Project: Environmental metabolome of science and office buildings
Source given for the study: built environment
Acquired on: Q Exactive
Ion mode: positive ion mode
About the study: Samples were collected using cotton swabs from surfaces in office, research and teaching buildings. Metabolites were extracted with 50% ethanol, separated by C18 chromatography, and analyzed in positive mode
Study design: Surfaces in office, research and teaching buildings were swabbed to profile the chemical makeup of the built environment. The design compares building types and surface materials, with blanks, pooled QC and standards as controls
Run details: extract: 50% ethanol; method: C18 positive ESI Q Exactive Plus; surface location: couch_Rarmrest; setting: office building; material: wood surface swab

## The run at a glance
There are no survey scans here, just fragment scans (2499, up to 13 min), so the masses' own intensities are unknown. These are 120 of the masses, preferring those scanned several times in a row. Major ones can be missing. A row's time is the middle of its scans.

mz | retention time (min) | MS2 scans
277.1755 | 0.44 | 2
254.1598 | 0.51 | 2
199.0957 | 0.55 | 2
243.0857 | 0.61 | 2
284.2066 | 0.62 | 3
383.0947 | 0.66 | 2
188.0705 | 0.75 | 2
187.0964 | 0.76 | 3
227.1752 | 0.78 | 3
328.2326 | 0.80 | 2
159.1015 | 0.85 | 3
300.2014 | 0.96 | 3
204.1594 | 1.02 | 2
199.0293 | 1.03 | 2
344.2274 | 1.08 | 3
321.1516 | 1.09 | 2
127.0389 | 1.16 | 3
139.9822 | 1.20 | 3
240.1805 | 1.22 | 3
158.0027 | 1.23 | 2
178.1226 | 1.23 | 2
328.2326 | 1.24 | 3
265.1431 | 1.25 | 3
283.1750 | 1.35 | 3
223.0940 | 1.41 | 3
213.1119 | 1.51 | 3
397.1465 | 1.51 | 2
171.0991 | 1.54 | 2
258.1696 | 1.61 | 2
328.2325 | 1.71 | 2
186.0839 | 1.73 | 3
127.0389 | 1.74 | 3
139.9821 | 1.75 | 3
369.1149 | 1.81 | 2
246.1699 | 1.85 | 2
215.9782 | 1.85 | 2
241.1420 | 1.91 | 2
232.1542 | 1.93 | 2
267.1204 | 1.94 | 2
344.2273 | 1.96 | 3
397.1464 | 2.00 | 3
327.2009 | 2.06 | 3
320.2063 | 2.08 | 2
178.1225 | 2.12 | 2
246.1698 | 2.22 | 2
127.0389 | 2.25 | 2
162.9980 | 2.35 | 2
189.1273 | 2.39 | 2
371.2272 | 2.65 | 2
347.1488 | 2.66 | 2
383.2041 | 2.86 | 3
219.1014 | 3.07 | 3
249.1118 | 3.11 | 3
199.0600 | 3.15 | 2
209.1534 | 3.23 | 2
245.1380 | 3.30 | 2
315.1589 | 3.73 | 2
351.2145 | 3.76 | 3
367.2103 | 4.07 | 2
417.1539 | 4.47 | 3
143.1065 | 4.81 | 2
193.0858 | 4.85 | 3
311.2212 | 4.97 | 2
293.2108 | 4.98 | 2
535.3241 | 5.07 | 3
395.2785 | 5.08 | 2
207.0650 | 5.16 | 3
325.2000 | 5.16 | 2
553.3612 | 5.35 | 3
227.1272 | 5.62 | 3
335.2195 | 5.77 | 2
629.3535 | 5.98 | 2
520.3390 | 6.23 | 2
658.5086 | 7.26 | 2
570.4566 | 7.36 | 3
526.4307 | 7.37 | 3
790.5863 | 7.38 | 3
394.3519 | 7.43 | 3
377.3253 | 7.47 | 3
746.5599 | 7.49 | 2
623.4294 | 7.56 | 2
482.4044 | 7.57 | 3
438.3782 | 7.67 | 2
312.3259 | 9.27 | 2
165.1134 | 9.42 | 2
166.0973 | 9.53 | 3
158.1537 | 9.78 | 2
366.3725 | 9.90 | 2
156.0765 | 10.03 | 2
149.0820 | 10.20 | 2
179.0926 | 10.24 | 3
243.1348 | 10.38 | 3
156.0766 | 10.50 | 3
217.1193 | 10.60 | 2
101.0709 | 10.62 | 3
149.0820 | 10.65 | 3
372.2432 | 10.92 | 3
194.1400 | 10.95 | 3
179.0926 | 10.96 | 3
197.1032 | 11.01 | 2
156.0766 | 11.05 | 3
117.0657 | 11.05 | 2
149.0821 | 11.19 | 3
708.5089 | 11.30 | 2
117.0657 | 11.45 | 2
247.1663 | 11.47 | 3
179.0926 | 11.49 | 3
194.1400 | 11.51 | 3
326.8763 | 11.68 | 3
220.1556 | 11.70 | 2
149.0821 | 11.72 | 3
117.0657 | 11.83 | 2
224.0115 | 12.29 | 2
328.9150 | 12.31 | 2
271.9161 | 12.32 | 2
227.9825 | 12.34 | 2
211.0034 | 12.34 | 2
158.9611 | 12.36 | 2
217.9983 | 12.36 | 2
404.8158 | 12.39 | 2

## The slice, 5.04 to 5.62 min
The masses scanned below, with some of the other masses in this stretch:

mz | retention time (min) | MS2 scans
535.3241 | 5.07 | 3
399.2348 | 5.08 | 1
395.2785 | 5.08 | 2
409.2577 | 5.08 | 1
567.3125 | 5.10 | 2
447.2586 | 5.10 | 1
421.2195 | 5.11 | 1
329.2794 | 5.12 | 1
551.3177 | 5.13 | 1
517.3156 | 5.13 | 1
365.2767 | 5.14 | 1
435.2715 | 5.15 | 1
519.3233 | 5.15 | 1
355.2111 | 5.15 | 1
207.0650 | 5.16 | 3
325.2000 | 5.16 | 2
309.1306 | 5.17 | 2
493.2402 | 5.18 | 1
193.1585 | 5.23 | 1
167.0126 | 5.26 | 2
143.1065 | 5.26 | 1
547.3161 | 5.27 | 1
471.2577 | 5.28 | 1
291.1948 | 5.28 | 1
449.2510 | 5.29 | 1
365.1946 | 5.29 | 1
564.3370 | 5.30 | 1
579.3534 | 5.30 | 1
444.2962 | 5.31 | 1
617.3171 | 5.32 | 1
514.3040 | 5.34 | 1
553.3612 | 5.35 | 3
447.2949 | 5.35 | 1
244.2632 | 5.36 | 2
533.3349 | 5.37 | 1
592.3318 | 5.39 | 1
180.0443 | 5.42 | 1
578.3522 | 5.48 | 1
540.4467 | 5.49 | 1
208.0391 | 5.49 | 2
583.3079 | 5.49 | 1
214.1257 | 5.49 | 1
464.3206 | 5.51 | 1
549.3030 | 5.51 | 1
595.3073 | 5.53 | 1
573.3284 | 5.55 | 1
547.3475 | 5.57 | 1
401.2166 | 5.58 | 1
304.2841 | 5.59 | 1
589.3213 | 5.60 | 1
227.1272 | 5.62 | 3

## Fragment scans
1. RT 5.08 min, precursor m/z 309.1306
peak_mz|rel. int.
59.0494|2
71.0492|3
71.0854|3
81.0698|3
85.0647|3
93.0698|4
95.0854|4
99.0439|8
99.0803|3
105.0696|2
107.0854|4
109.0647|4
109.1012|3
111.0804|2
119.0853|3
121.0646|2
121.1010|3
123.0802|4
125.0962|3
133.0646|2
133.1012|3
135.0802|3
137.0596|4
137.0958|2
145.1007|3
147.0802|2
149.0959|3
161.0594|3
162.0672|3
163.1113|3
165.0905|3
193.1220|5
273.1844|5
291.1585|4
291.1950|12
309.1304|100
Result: Composition C14H22NaO6+; not identified further. Another ion of the same compound would help confirm this.
Peak formulas, by exact mass:
m/z 59.0494 C3H7O+
m/z 71.0492 C4H7O+
m/z 71.0854 C5H11+
m/z 81.0698 C6H9+
m/z 85.0647 C5H9O+
m/z 93.0698 C7H9+
m/z 95.0854 C7H11+
m/z 99.0439 C5H7O2+
m/z 99.0803 C6H11O+
m/z 105.0696 C8H9+
m/z 107.0854 C8H11+
m/z 109.0647 C7H9O+
m/z 109.1012 C8H13+
m/z 111.0804 C7H11O+
m/z 119.0853 C9H11+
m/z 121.0646 C8H9O+
m/z 121.1010 C9H13+
m/z 123.0802 C8H11O+
m/z 125.0962 C8H13O+
m/z 133.0646 C9H9O+
m/z 133.1012 C10H13+
m/z 135.0802 C9H11O+
m/z 137.0596 C8H9O2+
m/z 137.0958 C9H13O+
m/z 145.1007 C11H13+
m/z 147.0802 C10H11O+
m/z 149.0959 C10H13O+
m/z 161.0594 C10H9O2+
m/z 162.0672 C10H10O2+•
m/z 163.1113 C11H15O+
m/z 165.0905 C10H13O2+
m/z 193.1220 C12H17O2+
m/z 309.1304 precursor

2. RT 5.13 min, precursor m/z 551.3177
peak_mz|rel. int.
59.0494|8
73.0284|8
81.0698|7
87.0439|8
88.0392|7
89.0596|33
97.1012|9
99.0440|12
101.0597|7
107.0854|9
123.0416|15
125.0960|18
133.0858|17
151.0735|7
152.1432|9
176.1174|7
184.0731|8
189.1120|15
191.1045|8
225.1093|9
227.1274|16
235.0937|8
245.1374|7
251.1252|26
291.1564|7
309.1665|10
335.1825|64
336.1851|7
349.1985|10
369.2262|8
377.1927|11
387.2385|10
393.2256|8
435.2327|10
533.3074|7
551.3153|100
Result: Tentative composition C28H48NaO9+. A better scan would help confirm this.
Peak formulas, by exact mass:
m/z 59.0494 C3H7O+
m/z 73.0284 C3H5O2+
m/z 81.0698 C6H9+
m/z 87.0439 C4H7O2+
m/z 89.0596 C4H9O2+
m/z 97.1012 C7H13+
m/z 99.0440 C5H7O2+
m/z 101.0597 C5H9O2+
m/z 107.0854 C8H11+
m/z 123.0416 C5H8NaO2+
m/z 125.0960 C8H13O+
m/z 133.0858 C6H13O3+
m/z 151.0735 C7H12NaO2+
m/z 189.1120 C9H17O4+
m/z 191.1045 C10H16NaO2+
m/z 225.1093 C10H18NaO4+
m/z 227.1274 C12H19O4+
m/z 235.0937 C11H16NaO4+
m/z 245.1374 C12H21O5+
m/z 251.1252 C12H20NaO4+
m/z 291.1564 C15H24NaO4+
m/z 309.1665 C15H26NaO5+
m/z 335.1825 C17H28NaO5+
m/z 349.1985 C18H30NaO5+
m/z 369.2262 C20H33O6+
m/z 377.1927 C19H30NaO6+
m/z 387.2385 C20H35O7+
m/z 533.3074 C28H46NaO8+ (H2O lost)
m/z 551.3153 precursor

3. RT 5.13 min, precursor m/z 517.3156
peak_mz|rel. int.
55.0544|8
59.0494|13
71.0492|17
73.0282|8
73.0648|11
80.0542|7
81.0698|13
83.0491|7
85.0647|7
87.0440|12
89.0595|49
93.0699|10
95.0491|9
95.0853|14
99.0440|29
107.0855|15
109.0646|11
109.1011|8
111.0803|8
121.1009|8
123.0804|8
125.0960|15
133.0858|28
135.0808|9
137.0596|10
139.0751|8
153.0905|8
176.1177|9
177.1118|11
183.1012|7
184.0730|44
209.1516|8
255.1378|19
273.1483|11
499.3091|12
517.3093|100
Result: Small ions: 137.0596 C8H9O2+, 135.0808 C9H11O+, 133.0858 C6H13O3+, 125.0960 C8H13O+, 123.0804 C8H11O+, 121.1009 C9H13+, 111.0803 C7H11O+, 109.1011 C8H13+, 109.0646 C7H9O+, 107.0855 C8H11+, 99.0440 C5H7O2+, 95.0853 C7H11+, 95.0491 C6H7O+, 93.0699 C7H9+, 89.0595 C4H9O2+, 87.0440 C4H7O2+, 85.0647 C5H9O+, 83.0491 C5H7O+, 81.0698 C6H9+, 73.0648 C4H9O+, 73.0282 C3H5O2+, 71.0492 C4H7O+, 59.0494 C3H7O+, 55.0544 C4H7+. Commonly read as 133.0858 (polyethylene glycol unit), 89.0595 (polyethylene glycol unit), though other structures fit. No confident formula. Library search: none.

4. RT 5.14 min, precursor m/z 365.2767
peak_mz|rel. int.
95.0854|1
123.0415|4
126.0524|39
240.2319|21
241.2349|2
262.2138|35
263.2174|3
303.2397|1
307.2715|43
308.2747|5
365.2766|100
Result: [M+Na]+ of C19H38N2O3; probably Lauramidopropyl betaine, CCCCCCCCCCCC(=O)NCCC[N+](C)(C)CC(=O)[O-] or a near isomer.
Peak formulas, by exact mass:
m/z 123.0415 C5H8NaO2+
m/z 126.0524 C4H9NNaO2+
m/z 240.2319 C15H30NO+
m/z 262.2138 C15H29NNaO+
m/z 307.2715 C17H36N2NaO+ (C2H2O2 lost)
m/z 365.2766 precursor

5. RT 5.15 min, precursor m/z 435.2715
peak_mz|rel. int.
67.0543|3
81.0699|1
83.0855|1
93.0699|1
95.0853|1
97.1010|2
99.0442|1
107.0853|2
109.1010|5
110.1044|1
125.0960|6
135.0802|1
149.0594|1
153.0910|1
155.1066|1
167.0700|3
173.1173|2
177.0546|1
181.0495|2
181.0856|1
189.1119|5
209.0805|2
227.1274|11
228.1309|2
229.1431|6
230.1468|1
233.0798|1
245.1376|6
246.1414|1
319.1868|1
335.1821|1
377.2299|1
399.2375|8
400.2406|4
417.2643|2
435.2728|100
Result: C23H40NaO6+; most likely C23H40O6 as [M+Na]+. No structure assigned. Another ion of the same compound would help confirm this.
Peak formulas, by exact mass:
m/z 67.0543 C5H7+
m/z 81.0699 C6H9+
m/z 83.0855 C6H11+
m/z 93.0699 C7H9+
m/z 95.0853 C7H11+
m/z 97.1010 C7H13+
m/z 99.0442 C5H7O2+
m/z 107.0853 C8H11+
m/z 109.1010 C8H13+
m/z 125.0960 C8H13O+
m/z 135.0802 C9H11O+
m/z 149.0594 C9H9O2+
m/z 153.0910 C9H13O2+
m/z 155.1066 C9H15O2+
m/z 167.0700 C9H11O3+
m/z 173.1173 C9H17O3+
m/z 177.0546 C10H9O3+
m/z 181.0495 C9H9O4+
m/z 181.0856 C10H13O3+
m/z 189.1119 C9H17O4+
m/z 209.0805 C11H13O4+
m/z 227.1274 C12H19O4+
m/z 229.1431 C12H21O4+
m/z 245.1376 C12H21O5+
m/z 319.1868 C17H28NaO4+
m/z 335.1821 C17H28NaO5+
m/z 377.2299 C20H34NaO5+ (C3H6O lost)
m/z 435.2728 precursor

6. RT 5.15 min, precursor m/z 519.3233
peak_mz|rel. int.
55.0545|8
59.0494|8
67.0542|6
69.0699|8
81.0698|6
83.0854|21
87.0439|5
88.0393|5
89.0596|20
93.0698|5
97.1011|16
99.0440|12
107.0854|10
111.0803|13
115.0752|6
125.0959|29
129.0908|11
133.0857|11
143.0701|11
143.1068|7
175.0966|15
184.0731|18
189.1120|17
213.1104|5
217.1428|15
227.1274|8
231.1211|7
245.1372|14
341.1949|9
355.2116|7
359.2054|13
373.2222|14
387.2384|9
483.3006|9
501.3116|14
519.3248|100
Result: Small ions: 143.1068 C8H15O2+, 143.0701 C7H11O3+, 133.0857 C6H13O3+, 129.0908 C7H13O2+, 125.0959 C8H13O+, 115.0752 C6H11O2+, 111.0803 C7H11O+, 107.0854 C8H11+, 99.0440 C5H7O2+, 97.1011 C7H13+, 93.0698 C7H9+, 89.0596 C4H9O2+, 88.0393 C3H6NO2+, 87.0439 C4H7O2+, 83.0854 C6H11+, 81.0698 C6H9+, 69.0699 C5H9+, 67.0542 C5H7+, 59.0494 C3H7O+, 55.0545 C4H7+. Commonly read as 133.0857 (polyethylene glycol unit), 89.0596 (polyethylene glycol unit), though other structures fit. No confident formula. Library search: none.

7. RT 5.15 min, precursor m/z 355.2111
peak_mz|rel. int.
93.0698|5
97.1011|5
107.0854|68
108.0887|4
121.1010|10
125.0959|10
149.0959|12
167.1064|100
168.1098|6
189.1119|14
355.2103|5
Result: C19H31O6+; most likely C19H30O6 as [M+H]+. No structure assigned.
Peak formulas, by exact mass:
m/z 93.0698 C7H9+
m/z 97.1011 C7H13+
m/z 107.0854 C8H11+
m/z 121.1010 C9H13+
m/z 125.0959 C8H13O+
m/z 149.0959 C10H13O+
m/z 167.1064 C10H15O2+
m/z 189.1119 C9H17O4+
m/z 355.2103 precursor

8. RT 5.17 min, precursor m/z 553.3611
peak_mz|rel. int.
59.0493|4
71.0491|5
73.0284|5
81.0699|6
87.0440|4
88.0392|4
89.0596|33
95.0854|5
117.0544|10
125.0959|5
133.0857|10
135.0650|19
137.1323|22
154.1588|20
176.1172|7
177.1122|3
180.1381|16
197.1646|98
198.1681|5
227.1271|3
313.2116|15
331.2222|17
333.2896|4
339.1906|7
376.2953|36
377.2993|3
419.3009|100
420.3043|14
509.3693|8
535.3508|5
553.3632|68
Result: Small ions: 154.1588 C10H20N+, 137.1323 C10H17+, 135.0650 C5H11O4+, 133.0857 C6H13O3+, 125.0959 C8H13O+, 117.0544 C5H9O3+, 95.0854 C7H11+, 89.0596 C4H9O2+, 81.0699 C6H9+, 71.0491 C4H7O+. Commonly read as 89.0596 (polyethylene glycol unit), though other structures fit. No confident formula. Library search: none.

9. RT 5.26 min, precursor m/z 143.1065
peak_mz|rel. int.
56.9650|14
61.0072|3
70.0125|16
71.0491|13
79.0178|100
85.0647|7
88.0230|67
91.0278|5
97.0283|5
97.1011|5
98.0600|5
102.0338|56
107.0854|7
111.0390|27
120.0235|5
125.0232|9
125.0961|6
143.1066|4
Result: C8H15O2+; most likely C8H14O2 as [M+H]+. No structure assigned. Much of the strong signal is not assigned to this ion.

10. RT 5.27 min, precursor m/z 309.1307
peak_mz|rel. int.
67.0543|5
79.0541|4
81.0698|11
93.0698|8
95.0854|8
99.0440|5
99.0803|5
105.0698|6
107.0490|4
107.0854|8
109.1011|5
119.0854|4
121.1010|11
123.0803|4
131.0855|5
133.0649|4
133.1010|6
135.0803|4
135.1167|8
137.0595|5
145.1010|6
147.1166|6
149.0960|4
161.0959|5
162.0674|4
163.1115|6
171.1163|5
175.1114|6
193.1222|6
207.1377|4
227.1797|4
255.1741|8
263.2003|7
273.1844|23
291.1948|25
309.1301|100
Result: Tentative composition C14H22NaO6+.
Peak formulas, by exact mass:
m/z 67.0543 C5H7+
m/z 79.0541 C6H7+
m/z 81.0698 C6H9+
m/z 93.0698 C7H9+
m/z 95.0854 C7H11+
m/z 99.0440 C5H7O2+
m/z 99.0803 C6H11O+
m/z 105.0698 C8H9+
m/z 107.0490 C7H7O+
m/z 107.0854 C8H11+
m/z 109.1011 C8H13+
m/z 119.0854 C9H11+
m/z 121.1010 C9H13+
m/z 123.0803 C8H11O+
m/z 131.0855 C10H11+
m/z 133.0649 C9H9O+
m/z 133.1010 C10H13+
m/z 135.0803 C9H11O+
m/z 135.1167 C10H15+
m/z 137.0595 C8H9O2+
m/z 145.1010 C11H13+
m/z 147.1166 C11H15+
m/z 149.0960 C10H13O+
m/z 161.0959 C11H13O+
m/z 162.0674 C10H10O2+•
m/z 163.1115 C11H15O+
m/z 171.1163 C13H15+
m/z 175.1114 C12H15O+
m/z 193.1222 C12H17O2+
m/z 207.1377 C13H19O2+
m/z 309.1301 precursor

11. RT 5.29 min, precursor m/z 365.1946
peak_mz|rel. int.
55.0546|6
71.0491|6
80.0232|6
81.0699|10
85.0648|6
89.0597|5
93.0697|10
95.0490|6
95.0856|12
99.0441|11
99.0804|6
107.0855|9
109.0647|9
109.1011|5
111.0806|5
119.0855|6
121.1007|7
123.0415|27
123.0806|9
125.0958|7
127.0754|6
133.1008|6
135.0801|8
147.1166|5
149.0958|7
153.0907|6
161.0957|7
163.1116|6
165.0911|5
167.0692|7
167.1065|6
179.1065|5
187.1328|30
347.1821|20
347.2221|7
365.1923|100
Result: Tentative composition C18H30NaO6+. A better scan would help confirm this.
Peak formulas, by exact mass:
m/z 55.0546 C4H7+
m/z 71.0491 C4H7O+
m/z 81.0699 C6H9+
m/z 85.0648 C5H9O+
m/z 89.0597 C4H9O2+
m/z 93.0697 C7H9+
m/z 95.0490 C6H7O+
m/z 95.0856 C7H11+
m/z 99.0441 C5H7O2+
m/z 99.0804 C6H11O+
m/z 107.0855 C8H11+
m/z 109.0647 C7H9O+
m/z 109.1011 C8H13+
m/z 111.0806 C7H11O+
m/z 119.0855 C9H11+
m/z 121.1007 C9H13+
m/z 123.0415 C5H8NaO2+
m/z 123.0806 C8H11O+
m/z 125.0958 C8H13O+
m/z 127.0754 C7H11O2+
m/z 133.1008 C10H13+
m/z 135.0801 C9H11O+
m/z 147.1166 C11H15+
m/z 149.0958 C10H13O+
m/z 153.0907 C9H13O2+
m/z 161.0957 C11H13O+
m/z 163.1116 C11H15O+
m/z 165.0911 C10H13O2+
m/z 167.0692 C9H11O3+
m/z 167.1065 C10H15O2+
m/z 179.1065 C11H15O2+
m/z 187.1328 C10H19O3+
m/z 347.1821 C18H28NaO5+ (H2O lost)
m/z 365.1923 precursor

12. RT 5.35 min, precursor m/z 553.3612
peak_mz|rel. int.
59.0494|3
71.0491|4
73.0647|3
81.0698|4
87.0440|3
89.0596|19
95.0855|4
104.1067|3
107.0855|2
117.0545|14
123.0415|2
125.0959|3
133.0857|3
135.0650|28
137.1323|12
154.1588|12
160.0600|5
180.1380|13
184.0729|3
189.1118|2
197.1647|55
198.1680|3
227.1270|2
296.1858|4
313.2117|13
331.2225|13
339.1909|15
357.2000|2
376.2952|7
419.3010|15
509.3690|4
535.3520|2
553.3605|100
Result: Small ions: 154.1588 C10H20N+, 137.1323 C10H17+, 135.0650 C5H11O4+, 125.0959 C8H13O+, 117.0545 C5H9O3+, 104.1067 C5H14NO+, 95.0855 C7H11+, 89.0596 C4H9O2+, 81.0698 C6H9+, 73.0647 C4H9O+, 71.0491 C4H7O+. Commonly read as 89.0596 (polyethylene glycol unit), though other structures fit. No confident formula. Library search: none.

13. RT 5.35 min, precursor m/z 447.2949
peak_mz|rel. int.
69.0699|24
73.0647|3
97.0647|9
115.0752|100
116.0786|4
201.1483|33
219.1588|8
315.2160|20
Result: C23H43O8+ fits the precursor's mass; [M+H]+ of C23H42O8. Structure not assigned.
Peak formulas, by exact mass:
m/z 69.0699 C5H9+
m/z 97.0647 C6H9O+
m/z 115.0752 C6H11O2+
m/z 201.1483 C11H21O3+
m/z 219.1588 C11H23O4+
m/z 315.2160 C17H31O5+

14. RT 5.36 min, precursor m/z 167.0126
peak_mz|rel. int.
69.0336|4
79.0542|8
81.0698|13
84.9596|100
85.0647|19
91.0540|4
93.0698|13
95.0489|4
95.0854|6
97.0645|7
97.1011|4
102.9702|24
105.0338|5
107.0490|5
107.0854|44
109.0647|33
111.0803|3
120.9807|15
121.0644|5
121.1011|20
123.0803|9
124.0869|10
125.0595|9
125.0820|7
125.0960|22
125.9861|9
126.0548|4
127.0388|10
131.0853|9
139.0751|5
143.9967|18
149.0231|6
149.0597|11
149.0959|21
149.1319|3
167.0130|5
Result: Likely calcium adduct ion: CaC5H7N2O2+. A better scan would help confirm this.

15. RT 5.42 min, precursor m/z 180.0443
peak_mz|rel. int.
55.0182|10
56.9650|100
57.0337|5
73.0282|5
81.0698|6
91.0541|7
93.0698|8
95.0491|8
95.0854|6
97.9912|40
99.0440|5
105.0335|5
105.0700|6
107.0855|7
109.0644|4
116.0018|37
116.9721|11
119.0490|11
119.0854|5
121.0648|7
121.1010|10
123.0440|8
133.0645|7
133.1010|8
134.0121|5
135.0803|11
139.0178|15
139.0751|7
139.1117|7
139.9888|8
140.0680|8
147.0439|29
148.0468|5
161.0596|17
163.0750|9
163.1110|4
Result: Small ions: 105.0700 C8H9+, 73.0282 C3H5O2+, 55.0182 C3H3O+. No confident formula. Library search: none.

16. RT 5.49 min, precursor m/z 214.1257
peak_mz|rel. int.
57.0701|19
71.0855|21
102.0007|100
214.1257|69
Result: Octhilinone, CCCCCCCCn1sccc1=O; C11H19NOS, [M+H]+. No standard was run.
Chance of each structure for C11H19NOS [M+H]+:
Octhilinone, CCCCCCCCn1sccc1=O, p=0.97
other, p=0.03
Peak formulas, by exact mass:
m/z 57.0701 C4H9+ from *CCCC
m/z 71.0855 C5H11+ from *CCCCC
m/z 102.0007 C3H4NOS+
m/z 214.1257 precursor

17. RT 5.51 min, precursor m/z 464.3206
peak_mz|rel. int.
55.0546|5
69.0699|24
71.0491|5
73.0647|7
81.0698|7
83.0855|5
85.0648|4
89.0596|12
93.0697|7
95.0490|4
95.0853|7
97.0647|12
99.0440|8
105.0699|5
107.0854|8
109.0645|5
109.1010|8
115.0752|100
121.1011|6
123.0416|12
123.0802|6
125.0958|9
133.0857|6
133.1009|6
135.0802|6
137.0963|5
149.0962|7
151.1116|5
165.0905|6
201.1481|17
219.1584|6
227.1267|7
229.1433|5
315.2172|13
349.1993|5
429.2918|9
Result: Candidate ion formulas, none certain: C23H46NO8+, score 0.53. Top candidate: [M+NH4]+ of C23H42O8. Assuming C23H46NO8+: fragment formulas: 315.2172 C17H31O5+, 229.1433 C12H21O4+, 227.1267 C12H19O4+, 219.1584 C11H23O4+, 201.1481 C11H21O3+, 165.0905 C10H13O2+, 151.1116 C10H15O+, 149.0962 C10H13O+, 137.0963 C9H13O+, 135.0802 C9H11O+, 133.1009 C10H13+, 133.0857 C6H13O3+, 125.0958 C8H13O+, 123.0802 C8H11O+, 121.1011 C9H13+, 115.0752 C6H11O2+, 109.1010 C8H13+, 109.0645 C7H9O+, 107.0854 C8H11+, 105.0699 C8H9+, 99.0440 C5H7O2+, 97.0647 C6H9O+, 95.0853 C7H11+, 95.0490 C6H7O+, 93.0697 C7H9+, 89.0596 C4H9O2+, 85.0648 C5H9O+, 83.0855 C6H11+, 81.0698 C6H9+, 73.0647 C4H9O+, 71.0491 C4H7O+, 69.0699 C5H9+, 55.0546 C4H7+. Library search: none.

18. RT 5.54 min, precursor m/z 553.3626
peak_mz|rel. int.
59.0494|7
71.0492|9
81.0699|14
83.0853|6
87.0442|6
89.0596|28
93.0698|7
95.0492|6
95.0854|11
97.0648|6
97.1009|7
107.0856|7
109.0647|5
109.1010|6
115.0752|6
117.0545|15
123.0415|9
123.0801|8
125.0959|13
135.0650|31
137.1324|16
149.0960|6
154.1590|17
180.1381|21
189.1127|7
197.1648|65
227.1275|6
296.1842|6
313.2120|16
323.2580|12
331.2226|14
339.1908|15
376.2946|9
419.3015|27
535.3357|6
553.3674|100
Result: Candidate ion formulas, none certain: C33H49N2O5+, score 0.64. Assuming C33H49N2O5+: assigned product ions: 339.1908 C17H27N2O5+, 331.2226 C16H31N2O5+, 323.2580 C20H35O3+, 313.2120 C16H29N2O4+, 227.1275 C12H19O4+, 197.1648 C11H21N2O+, 189.1127 C9H17O4+, 180.1381 C11H18NO+, 154.1590 C10H20N+, 149.0960 C10H13O+, 137.1324 C10H17+, 135.0650 C5H11O4+, 125.0959 C8H13O+, 123.0801 C8H11O+, 117.0545 C5H9O3+, 115.0752 C6H11O2+, 109.1010 C8H13+, 109.0647 C7H9O+, 107.0856 C8H11+, 97.1009 C7H13+, 97.0648 C6H9O+, 95.0854 C7H11+, 95.0492 C6H7O+, 93.0698 C7H9+, 87.0442 C4H7O2+, 83.0853 C6H11+, 81.0699 C6H9+, 71.0492 C4H7O+, 59.0494 C3H7O+. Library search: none.

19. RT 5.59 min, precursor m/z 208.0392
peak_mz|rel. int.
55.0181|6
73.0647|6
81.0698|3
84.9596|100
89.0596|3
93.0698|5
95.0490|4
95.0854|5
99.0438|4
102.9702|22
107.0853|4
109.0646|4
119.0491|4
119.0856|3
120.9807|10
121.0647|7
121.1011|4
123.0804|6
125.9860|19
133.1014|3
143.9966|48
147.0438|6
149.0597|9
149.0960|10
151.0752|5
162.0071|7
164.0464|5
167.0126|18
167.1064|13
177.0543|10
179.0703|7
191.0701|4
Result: Likely inorganic or metal-containing ion.

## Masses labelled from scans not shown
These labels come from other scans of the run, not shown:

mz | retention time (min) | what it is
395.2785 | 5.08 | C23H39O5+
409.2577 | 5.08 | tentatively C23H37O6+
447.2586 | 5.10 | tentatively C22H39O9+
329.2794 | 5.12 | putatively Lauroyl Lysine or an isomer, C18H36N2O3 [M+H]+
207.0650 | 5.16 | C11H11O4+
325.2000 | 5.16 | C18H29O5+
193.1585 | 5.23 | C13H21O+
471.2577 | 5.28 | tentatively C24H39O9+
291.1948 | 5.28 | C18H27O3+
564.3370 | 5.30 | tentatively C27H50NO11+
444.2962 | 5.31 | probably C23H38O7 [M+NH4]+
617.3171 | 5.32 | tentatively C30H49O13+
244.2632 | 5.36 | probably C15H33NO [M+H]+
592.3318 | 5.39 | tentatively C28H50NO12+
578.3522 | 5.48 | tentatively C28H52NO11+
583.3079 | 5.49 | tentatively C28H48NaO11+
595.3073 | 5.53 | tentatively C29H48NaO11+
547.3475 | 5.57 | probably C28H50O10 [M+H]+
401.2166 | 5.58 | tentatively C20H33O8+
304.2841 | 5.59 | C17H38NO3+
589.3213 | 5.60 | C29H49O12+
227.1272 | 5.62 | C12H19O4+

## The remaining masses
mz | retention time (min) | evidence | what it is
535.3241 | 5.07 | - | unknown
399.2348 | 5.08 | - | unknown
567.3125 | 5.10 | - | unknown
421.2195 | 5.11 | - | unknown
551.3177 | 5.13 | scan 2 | tentatively C28H48NaO9+
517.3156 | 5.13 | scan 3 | unknown
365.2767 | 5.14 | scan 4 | likely Lauramidopropyl betaine or an isomer, C19H38N2O3 [M+Na]+, usually a lab contaminant
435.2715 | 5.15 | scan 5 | probably C23H40O6 [M+Na]+
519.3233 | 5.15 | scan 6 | unknown
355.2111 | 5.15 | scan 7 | probably C19H30O6 [M+H]+
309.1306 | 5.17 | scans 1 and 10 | probably C14H22NaO6+
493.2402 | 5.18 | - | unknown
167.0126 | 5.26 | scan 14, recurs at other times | probably a calcium adduct ion (perhaps background, or a peak's tail)
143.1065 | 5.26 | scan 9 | probably C8H14O2 [M+H]+ (the spectrum may be mixed)
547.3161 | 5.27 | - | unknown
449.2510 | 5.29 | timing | probably [M+Na]+ of the molecule that gives 444.2962 (C23H38O7)
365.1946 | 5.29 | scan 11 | tentatively C18H30NaO6+
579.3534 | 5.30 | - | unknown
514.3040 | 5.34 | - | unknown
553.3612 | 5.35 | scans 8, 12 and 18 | unknown
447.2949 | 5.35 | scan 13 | probably C23H42O8 [M+H]+
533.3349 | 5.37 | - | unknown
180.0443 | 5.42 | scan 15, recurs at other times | unknown (perhaps background, or a peak's tail)
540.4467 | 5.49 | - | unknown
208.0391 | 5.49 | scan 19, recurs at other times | probably an inorganic or metal-containing ion (perhaps background, or a peak's tail)
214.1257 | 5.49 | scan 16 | Octhilinone, C11H19NOS [M+H]+, usually a lab contaminant
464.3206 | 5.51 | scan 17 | unknown
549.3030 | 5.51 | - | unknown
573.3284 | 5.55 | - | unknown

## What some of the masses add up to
- At 5.31 min, 2 masses probably come from one molecule, C23H38O7: 444.2962 [M+NH4]+ and 449.2510 [M+Na]+.